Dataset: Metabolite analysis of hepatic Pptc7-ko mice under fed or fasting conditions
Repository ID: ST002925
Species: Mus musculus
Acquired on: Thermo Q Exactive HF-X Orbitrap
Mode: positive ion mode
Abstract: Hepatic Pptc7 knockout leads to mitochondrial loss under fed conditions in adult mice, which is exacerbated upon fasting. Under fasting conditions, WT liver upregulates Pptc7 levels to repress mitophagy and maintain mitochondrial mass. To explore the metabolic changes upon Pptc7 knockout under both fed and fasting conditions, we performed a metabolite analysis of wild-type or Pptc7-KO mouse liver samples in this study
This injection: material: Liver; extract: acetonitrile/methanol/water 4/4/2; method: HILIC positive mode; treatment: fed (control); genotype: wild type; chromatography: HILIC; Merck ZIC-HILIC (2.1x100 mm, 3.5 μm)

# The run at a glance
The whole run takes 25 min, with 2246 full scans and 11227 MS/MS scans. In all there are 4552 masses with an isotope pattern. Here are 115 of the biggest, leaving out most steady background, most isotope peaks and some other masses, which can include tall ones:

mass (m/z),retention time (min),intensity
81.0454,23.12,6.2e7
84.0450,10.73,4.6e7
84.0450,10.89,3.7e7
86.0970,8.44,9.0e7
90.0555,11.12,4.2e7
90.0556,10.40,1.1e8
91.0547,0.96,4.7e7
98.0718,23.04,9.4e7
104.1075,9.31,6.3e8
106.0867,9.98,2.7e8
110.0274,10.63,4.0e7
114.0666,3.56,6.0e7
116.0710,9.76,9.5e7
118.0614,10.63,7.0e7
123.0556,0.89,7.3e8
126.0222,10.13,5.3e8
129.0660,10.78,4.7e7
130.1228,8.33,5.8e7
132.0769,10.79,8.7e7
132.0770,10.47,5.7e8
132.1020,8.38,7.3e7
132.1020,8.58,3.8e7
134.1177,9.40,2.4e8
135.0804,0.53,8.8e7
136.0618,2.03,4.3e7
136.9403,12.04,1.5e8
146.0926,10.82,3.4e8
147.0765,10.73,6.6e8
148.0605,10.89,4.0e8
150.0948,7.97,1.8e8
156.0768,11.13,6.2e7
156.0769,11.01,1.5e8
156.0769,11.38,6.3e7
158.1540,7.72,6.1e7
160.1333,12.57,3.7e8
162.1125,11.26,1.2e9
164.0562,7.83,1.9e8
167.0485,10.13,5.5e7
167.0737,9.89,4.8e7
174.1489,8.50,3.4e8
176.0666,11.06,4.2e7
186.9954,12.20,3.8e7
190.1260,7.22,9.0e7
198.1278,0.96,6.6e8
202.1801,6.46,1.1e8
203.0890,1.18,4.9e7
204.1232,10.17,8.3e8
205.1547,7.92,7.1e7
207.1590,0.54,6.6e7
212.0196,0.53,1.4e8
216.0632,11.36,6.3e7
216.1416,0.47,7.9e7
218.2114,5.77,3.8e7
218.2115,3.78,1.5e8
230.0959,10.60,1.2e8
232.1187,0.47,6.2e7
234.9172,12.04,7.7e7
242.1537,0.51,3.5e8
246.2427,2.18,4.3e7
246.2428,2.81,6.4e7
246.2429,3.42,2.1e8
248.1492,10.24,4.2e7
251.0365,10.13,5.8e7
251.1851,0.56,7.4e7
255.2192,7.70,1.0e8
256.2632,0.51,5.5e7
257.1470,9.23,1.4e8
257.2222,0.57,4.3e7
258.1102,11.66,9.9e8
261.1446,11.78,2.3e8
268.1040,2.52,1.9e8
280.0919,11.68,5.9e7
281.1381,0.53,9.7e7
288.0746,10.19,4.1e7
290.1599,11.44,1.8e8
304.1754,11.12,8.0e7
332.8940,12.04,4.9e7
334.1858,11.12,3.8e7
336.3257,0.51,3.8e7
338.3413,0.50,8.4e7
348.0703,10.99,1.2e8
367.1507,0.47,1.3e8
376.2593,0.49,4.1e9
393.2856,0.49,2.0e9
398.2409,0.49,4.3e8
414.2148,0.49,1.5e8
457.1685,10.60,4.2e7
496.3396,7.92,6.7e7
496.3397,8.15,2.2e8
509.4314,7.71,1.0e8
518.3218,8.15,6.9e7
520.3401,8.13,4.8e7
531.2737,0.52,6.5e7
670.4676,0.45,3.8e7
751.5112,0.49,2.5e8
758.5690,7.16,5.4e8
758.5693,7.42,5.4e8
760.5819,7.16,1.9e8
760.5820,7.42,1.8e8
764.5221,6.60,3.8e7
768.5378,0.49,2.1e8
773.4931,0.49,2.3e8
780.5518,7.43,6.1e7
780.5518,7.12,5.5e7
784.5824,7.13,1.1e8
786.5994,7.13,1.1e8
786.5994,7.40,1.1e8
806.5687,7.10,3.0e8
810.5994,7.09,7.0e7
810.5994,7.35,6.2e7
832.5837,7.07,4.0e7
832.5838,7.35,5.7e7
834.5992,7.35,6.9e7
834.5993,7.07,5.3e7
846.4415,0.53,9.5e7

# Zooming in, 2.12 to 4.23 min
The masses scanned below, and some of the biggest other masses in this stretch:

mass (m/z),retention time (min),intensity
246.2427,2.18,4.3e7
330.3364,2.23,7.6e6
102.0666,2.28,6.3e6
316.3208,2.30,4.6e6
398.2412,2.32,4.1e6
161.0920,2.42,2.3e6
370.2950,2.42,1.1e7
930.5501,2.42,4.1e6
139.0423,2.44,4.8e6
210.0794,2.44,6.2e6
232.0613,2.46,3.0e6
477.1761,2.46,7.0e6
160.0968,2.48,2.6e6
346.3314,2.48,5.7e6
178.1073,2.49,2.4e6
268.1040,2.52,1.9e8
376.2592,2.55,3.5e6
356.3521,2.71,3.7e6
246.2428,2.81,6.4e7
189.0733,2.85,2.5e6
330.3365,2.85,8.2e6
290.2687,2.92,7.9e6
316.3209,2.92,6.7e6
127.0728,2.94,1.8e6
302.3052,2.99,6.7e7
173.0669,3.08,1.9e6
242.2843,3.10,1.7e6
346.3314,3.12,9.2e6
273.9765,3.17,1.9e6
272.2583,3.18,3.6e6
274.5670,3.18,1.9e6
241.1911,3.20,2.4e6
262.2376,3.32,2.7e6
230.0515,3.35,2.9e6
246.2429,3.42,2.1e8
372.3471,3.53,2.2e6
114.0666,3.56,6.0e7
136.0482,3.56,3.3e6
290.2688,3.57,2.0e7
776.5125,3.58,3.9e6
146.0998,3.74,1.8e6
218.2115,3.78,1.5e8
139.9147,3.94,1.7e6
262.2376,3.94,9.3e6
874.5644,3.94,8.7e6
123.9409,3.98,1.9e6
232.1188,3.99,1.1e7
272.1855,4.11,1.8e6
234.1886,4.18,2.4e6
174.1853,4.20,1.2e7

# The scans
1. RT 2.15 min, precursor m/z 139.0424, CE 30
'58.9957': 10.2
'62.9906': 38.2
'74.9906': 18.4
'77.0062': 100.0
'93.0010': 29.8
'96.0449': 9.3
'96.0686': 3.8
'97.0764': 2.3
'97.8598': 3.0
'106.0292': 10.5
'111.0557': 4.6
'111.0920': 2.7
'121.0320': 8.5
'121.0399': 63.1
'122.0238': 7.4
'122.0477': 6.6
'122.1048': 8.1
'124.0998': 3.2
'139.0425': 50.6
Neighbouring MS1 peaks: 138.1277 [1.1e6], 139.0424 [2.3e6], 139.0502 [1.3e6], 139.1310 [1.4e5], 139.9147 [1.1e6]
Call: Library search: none. No confident formula. Neutral losses: C2H6O to 93.0010.

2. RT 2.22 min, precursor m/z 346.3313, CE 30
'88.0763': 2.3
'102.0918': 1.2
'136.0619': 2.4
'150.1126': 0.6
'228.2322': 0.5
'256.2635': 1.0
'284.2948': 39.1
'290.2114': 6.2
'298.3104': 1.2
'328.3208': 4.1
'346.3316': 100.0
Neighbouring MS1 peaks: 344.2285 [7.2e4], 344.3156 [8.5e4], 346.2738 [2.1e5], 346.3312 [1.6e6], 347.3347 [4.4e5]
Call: [M+H]+ of C20H43NO3; a weak lead is 2-[2-(2-hydroxyethoxy)ethyl-tetradecylamino]ethanol, CCCCCCCCCCCCCCN(CCO)CCOCCO or something close to it. Confidence 0.64. Class: Organonitrogen compounds.
Annotated peaks:
  88.0763 C4H10NO+
  284.2948 C18H38NO+ (C2H6O2 lost)
  328.3208 C20H42NO2+ (H2O lost)
  346.3316 C20H44NO3+ precursor

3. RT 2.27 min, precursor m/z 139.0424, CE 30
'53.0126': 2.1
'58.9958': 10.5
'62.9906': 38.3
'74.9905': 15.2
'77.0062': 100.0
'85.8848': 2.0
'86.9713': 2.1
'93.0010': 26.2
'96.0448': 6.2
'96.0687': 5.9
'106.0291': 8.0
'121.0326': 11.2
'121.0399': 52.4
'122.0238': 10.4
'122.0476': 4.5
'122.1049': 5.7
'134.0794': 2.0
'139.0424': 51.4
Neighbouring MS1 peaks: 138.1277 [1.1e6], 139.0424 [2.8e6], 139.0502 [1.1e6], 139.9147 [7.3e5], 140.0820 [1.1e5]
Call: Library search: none. No confident formula. Neutral losses: H2O to 121.0326, C2H6O to 93.0010.

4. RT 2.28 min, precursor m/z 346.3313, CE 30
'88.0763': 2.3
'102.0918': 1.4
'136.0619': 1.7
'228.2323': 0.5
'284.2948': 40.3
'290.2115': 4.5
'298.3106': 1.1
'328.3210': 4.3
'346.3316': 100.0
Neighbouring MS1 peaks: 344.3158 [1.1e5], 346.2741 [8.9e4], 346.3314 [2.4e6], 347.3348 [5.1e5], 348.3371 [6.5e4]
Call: [M+H]+ of C20H43NO3; a weak lead is 2-[2-(2-hydroxyethoxy)ethyl-tetradecylamino]ethanol, CCCCCCCCCCCCCCN(CCO)CCOCCO or something close to it. Confidence 0.65. Class: Organonitrogen compounds.
Annotated peaks:
  88.0763 C4H10NO+
  284.2948 C18H38NO+ (C2H6O2 lost)
  328.3210 C20H42NO2+ (H2O lost)
  346.3316 C20H44NO3+ precursor

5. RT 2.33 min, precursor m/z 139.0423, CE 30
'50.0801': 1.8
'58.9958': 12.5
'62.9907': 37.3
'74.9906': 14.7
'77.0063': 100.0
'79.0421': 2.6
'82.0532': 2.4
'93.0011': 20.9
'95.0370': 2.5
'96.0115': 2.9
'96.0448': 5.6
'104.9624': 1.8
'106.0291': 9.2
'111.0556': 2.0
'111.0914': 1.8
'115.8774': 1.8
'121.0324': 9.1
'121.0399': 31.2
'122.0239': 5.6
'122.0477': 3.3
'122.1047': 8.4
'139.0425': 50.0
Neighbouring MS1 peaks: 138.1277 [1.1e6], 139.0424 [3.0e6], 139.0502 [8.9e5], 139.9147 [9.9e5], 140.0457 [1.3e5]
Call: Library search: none. No confident formula. Neutral losses: C2H6O to 93.0011.

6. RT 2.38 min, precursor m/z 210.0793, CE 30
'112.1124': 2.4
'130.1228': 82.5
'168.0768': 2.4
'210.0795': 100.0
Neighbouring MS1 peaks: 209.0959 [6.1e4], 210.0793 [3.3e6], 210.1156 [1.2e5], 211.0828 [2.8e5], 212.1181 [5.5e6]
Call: Ion C7H16NO4S+, likely [M+H]+ of C7H15NO4S; structure open. Confidence 0.77.
Annotated peaks:
  130.1228 C7H16NO+ (SO3 lost)
  210.0795 C7H16NO4S+ precursor

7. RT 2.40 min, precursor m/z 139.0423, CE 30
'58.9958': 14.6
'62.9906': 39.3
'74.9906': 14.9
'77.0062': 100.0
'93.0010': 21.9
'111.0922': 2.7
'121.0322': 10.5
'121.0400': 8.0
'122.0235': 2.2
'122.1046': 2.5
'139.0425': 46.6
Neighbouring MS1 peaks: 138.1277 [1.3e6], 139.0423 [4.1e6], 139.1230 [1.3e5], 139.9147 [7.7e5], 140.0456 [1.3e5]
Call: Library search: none. No confident formula. Neutral losses: H2O to 121.0322, C2H6O to 93.0010.

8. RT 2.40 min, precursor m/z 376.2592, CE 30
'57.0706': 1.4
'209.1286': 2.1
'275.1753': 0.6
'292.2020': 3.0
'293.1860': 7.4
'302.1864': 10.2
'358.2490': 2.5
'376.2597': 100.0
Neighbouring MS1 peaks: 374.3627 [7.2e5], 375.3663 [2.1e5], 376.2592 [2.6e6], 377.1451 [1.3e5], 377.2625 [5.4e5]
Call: Likely CC(C)(C)C(=O)Nc1cc(NC(=O)C(C)(C)C)cc(NC(=O)C(C)(C)C)c1 (C21H33N3O3, [M+H]+). Confidence 0.76. Class: Benzene and substituted derivatives.
Annotated peaks:
  57.0706 C4H9+ (piece *C(C)(C)C)
  209.1286 C11H17N2O2+
  275.1753 C16H23N2O2+ (piece *c1cc(NC(=O)C(C)(C)C)cc(NC(=O)C(C)(C)C)c1)
  292.2020 C16H26N3O2+ (piece *Nc1cc(NC(=O)C(C)(C)C)cc(NC(=O)C(C)(C)C)c1)
  293.1860 C16H25N2O3+ (C5H9N lost)
  302.1864 C17H24N3O2+ (C4H10O lost)
  358.2490 C21H32N3O2+ (H2O lost)
  376.2597 C21H34N3O3+ precursor
Possible structures for C21H33N3O3 [M+H]+ (probability):
  CC(C)(C)C(=O)Nc1cc(NC(=O)C(C)(C)C)cc(NC(=O)C(C)(C)C)c1 0.76
  none of these 0.24

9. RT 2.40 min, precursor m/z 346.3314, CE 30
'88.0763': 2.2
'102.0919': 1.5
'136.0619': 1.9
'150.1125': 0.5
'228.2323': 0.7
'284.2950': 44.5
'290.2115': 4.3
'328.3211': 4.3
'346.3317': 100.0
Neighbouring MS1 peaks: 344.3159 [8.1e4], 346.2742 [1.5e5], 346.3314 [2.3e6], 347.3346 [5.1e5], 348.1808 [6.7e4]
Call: [M+H]+ of C20H43NO3; a weak lead is 2-[2-(2-hydroxyethoxy)ethyl-tetradecylamino]ethanol, CCCCCCCCCCCCCCN(CCO)CCOCCO or something close to it. Confidence 0.65. Class: Organonitrogen compounds.
Annotated peaks:
  88.0763 C4H10NO+
  284.2950 C18H38NO+ (C2H6O2 lost)
  328.3211 C20H42NO2+ (H2O lost)
  346.3317 C20H44NO3+ precursor

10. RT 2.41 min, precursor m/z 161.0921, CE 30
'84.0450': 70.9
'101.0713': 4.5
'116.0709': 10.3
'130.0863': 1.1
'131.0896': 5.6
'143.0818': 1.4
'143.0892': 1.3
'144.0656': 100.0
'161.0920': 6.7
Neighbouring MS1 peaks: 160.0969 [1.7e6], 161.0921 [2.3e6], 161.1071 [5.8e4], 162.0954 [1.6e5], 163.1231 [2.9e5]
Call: The ion is C6H13N2O3+. Confidence 1.00. Class: Carboxylic acids and derivatives.
Annotated peaks:
  84.0450 C4H6NO+ (C2H7NO2 lost)
  101.0713 C4H9N2O+ (C2H4O2 lost)
  116.0709 C5H10NO2+ (CH3NO lost)
  144.0656 C6H10NO3+ (NH3 lost)
  161.0920 C6H13N2O3+ precursor

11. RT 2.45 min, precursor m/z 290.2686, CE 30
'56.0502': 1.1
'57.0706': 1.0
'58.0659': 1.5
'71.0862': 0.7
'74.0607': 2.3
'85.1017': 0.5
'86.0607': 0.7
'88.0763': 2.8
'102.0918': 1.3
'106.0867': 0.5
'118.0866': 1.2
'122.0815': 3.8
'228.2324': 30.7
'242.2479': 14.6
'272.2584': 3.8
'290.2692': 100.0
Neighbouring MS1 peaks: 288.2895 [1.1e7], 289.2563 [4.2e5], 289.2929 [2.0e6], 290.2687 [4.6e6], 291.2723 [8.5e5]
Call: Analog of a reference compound (CCCCCCCCCCCCNC(CO)C(=O)O); mass difference +16.0313, +CH4. 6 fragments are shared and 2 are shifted. So [M+H]+ of C16H35NO3. Treat the relationship as a lead only.
Annotated peaks:
  56.0502 C3H6N+
  57.0706 C4H9+
  71.0862 C5H11+
  74.0607 C3H8NO+
  85.1017 C6H13+
  122.0815 C4H12NO3+
  228.2324 C14H30NO+ (C2H6O2 lost)
  272.2584 C16H34NO2+ (H2O lost)
  290.2692 C16H36NO3+ precursor

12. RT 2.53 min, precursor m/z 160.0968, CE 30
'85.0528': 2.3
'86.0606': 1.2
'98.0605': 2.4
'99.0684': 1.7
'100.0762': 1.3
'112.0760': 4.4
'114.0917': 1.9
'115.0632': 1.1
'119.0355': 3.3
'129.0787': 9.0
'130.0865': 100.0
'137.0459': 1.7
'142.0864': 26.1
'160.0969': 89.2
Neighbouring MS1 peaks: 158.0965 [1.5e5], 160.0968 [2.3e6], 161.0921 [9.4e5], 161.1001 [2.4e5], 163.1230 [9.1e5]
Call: Ion C7H14NO3+, likely [M+H]+ of C7H13NO3; structure open. Confidence 0.78.
Annotated peaks:
  112.0760 C6H10NO+ (CH4O2 lost)
  130.0865 C6H12NO2+ (CH2O lost)
  142.0864 C7H12NO2+ (H2O lost)
  160.0969 C7H14NO3+ precursor
Possible structures for C7H13NO3 [M+H]+ (probability):
  4-(2-hydroxyethyl)morpholine-3-carbaldehyde, O=CC1COCCN1CCO 0.27
  none of these 0.73

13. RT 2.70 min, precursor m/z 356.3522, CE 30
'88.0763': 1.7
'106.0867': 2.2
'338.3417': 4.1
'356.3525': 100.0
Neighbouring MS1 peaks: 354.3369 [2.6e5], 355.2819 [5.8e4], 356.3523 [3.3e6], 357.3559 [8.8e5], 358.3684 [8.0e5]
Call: The ion is C22H46NO2+. Confidence 1.00.
Annotated peaks:
  88.0763 C4H10NO+
  106.0867 C4H12NO2+
  338.3417 C22H44NO+ (H2O lost)
  356.3525 C22H46NO2+ precursor
Possible structures (probability):
  n-oleyldiethanolamine, CCCCCCCCC=CCCCCCCCCN(CCO)CCO as [M+H]+ 0.24
  16-cyclohexylhexadecanoic acid, O=C(O)CCCCCCCCCCCCCCCC1CCCCC1 as [M+NH4]+ 0.19
  none of these 0.57

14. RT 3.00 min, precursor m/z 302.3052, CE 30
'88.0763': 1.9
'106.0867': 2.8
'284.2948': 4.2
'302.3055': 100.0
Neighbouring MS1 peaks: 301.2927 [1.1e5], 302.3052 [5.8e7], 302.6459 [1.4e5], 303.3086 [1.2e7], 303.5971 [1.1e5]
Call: The ion is C18H40NO2+. Confidence 1.00.
Annotated peaks:
  284.2948 C18H38NO+ (H2O lost)
  302.3055 C18H40NO2+ precursor

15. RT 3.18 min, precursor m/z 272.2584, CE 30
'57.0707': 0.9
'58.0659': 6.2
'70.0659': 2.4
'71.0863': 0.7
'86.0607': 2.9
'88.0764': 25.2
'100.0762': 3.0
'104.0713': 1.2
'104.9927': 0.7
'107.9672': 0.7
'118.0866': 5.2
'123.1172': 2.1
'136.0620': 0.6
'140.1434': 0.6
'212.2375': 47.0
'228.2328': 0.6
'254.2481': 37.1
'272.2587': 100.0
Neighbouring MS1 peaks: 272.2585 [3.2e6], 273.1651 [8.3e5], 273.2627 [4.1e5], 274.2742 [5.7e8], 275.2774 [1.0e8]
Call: The ion is C16H34NO2+. Confidence 1.00.
Annotated peaks:
  58.0659 C3H8N+
  70.0659 C4H8N+
  86.0607 C4H8NO+
  88.0764 C4H10NO+
  100.0762 C5H10NO+
  118.0866 C5H12NO2+
  123.1172 C9H15+
  212.2375 C14H30N+ (C2H4O2 lost)
  254.2481 C16H32NO+ (H2O lost)
  272.2587 C16H34NO2+ precursor
Possible structures for C16H33NO2 [M+H]+ (probability):
  delmopinol, CCCC(CCC)CCCC1COCCN1CCO 0.21
  2-[dodec-1-enyl(2-hydroxyethyl)amino]ethanol, CCCCCCCCCCC=CN(CCO)CCO 0.04
  none of these 0.75

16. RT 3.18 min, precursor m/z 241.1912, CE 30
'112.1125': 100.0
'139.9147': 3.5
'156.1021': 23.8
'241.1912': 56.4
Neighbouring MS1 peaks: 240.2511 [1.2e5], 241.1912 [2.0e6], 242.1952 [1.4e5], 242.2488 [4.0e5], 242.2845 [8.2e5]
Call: Ion C13H25N2O2+, likely [M+H]+ of C13H24N2O2; structure open. Confidence 0.77.
Annotated peaks:
  112.1125 C7H14N+
  156.1021 C8H14NO2+ (C5H11N lost)
  241.1912 C13H25N2O2+ precursor

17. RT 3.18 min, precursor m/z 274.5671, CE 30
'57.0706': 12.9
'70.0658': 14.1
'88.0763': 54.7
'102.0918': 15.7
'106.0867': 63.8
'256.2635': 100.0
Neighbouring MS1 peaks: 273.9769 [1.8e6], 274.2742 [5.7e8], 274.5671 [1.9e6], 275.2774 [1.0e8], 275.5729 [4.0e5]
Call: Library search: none. No confident formula. Low-mass fragments fit 70.0658 C4H8N+. The spectrum may be mixed.

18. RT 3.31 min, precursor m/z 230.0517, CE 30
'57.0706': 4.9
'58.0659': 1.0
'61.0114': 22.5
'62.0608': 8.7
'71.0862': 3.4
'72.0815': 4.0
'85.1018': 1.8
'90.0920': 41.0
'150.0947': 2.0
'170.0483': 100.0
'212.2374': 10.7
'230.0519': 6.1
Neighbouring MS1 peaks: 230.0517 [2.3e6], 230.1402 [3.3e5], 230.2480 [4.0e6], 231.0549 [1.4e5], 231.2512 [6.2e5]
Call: The ion is C6H16NO4S2+. Confidence 0.95.
Annotated peaks:
  57.0706 C4H9+
  61.0114 C2H5S+
  62.0608 C2H8NO+
  90.0920 C4H12NO+
  170.0483 C4H12NO4S+ (C2H4S lost)
  230.0519 C6H16NO4S2+ precursor

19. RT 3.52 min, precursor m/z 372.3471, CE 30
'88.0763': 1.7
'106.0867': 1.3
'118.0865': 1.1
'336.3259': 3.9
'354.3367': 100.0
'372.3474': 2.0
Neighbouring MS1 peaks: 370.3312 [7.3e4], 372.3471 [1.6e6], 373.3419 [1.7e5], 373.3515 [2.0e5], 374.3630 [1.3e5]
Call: Ion C22H46NO3+, likely [M+H]+ of C22H45NO3; structure open. Confidence 0.97.
Annotated peaks:
  354.3367 C22H44NO2+ (H2O lost)
  372.3474 C22H46NO3+ precursor

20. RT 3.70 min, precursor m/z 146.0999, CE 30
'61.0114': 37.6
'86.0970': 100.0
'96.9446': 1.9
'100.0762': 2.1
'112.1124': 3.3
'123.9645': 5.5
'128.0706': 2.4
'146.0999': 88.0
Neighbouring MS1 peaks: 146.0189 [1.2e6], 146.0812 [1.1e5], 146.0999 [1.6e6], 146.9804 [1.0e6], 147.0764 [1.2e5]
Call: Tentatively 2-(cyclopentylamino)ethanethiol, SCCNC1CCCC1 (C7H15NS, [M+H]+). Confidence 0.55.
Annotated peaks:
  61.0114 C2H5S+ (C5H11N lost)
  86.0970 C5H12N+ (C2H4S lost)
  146.0999 C7H16NS+ precursor
Possible structures for C7H15NS [M+H]+ (probability):
  2-(cyclopentylamino)ethanethiol, SCCNC1CCCC1 0.55
  CCCC=CNCCS (in silico) 0.04
  none of these 0.41

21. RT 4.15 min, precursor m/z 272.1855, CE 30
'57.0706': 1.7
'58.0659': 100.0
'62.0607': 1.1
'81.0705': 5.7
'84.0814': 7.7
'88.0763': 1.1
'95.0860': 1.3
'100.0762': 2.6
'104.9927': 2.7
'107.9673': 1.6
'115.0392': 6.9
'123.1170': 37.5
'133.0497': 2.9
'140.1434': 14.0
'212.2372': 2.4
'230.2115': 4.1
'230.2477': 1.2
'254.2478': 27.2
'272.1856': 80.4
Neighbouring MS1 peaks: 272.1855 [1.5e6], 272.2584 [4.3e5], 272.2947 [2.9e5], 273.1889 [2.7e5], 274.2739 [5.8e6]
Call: Ion C14H26NO4+, likely [M+H]+ of C14H25NO4; structure open. Confidence 0.96. Class: Fatty Acyls.
Annotated peaks:
  58.0659 C3H8N+
  81.0705 C6H9+
  84.0814 C5H10N+
  115.0392 C5H7O3+
  123.1170 C9H15+
  140.1434 C9H18N+
  272.1856 C14H26NO4+ precursor
Possible structures for C14H25NO4 [M+H]+ (probability):
  COC(=O)CCC(=O)OC1CC(C)(C)NC(C)(C)C1 0.25
  CC1(C)CC(OC(=O)CCCC(=O)O)CC(C)(C)N1 0.23
  CC(CC(=O)OC1CC(C)(C)NC(C)(C)C1)C(=O)O 0.04
  none of these 0.48

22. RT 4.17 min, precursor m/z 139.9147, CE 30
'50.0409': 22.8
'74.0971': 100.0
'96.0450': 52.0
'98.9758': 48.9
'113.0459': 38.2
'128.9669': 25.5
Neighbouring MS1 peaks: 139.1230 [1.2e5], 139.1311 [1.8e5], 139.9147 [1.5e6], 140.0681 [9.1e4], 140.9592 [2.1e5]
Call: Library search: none. No confident formula.

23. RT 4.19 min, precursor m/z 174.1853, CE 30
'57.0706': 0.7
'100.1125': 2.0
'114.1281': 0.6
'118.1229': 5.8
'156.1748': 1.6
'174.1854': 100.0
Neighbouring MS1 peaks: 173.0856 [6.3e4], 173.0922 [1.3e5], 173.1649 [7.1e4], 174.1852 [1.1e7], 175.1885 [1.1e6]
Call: The ion is C10H24NO+. Confidence 1.00. Class: Organonitrogen compounds.
Annotated peaks:
  57.0706 C4H9+
  100.1125 C6H14N+ (C4H10O lost)
  114.1281 C7H16N+ (C3H8O lost)
  118.1229 C6H16NO+ (C4H8 lost)
  156.1748 C10H22N+ (H2O lost)
  174.1854 C10H24NO+ precursor

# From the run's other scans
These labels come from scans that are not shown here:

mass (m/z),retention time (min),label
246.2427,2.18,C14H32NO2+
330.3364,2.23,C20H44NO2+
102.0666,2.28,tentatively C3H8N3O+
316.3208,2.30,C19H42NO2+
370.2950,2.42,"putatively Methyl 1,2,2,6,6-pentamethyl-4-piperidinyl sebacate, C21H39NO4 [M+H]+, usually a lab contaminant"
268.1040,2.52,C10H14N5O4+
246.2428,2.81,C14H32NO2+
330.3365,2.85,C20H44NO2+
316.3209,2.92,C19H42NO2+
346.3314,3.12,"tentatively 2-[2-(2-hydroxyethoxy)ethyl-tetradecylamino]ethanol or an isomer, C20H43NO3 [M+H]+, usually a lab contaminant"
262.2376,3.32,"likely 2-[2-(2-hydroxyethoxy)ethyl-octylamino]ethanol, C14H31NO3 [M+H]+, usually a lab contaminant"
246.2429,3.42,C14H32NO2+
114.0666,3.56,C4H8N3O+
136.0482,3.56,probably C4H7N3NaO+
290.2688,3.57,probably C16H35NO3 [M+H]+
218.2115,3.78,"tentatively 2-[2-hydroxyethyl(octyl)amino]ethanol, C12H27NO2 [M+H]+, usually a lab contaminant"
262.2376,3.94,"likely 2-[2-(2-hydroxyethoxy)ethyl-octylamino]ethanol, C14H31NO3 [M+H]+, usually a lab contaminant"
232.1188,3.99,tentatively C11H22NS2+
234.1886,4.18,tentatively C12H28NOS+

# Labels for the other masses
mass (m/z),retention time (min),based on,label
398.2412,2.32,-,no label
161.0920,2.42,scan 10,C6H13N2O3+
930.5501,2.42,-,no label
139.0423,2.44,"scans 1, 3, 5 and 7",no label
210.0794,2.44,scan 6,probably C7H15NO4S [M+H]+
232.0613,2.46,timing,probably [M+Na]+ of the molecule that gives 210.0794 (C7H15NO4S)
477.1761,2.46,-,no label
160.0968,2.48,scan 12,probably C7H13NO3 [M+H]+
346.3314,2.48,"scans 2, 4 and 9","tentatively 2-[2-(2-hydroxyethoxy)ethyl-tetradecylamino]ethanol or an isomer, C20H43NO3 [M+H]+, usually a lab contaminant"
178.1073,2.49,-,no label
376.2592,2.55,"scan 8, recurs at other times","likely CC(C)(C)C(=O)Nc1cc(NC(=O)C(C)(C)C)cc(NC(=O)C(C)(C)C)c1, C21H33N3O3 [M+H]+, usually a lab contaminant (perhaps background, or a peak's tail)"
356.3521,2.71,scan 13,C22H46NO2+
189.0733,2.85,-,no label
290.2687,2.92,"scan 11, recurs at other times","probably C16H35NO3 [M+H]+ (perhaps background, or a peak's tail)"
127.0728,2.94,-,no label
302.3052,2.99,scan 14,C18H40NO2+
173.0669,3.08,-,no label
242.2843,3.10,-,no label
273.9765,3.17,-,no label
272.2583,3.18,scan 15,C16H34NO2+
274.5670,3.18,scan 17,no label
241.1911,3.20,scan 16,probably C13H24N2O2 [M+H]+
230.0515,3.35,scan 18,C6H16NO4S2+
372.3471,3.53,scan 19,probably C22H45NO3 [M+H]+
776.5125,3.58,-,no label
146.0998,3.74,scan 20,"tentatively 2-(cyclopentylamino)ethanethiol, C7H15NS [M+H]+"
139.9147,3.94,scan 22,no label
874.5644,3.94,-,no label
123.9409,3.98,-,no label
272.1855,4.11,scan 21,probably C14H25NO4 [M+H]+
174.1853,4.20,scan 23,C10H24NO+

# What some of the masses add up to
- At 2.44 min, 2 masses probably come from one molecule, C7H15NO4S: 210.0794 [M+H]+ and 232.0613 [M+Na]+.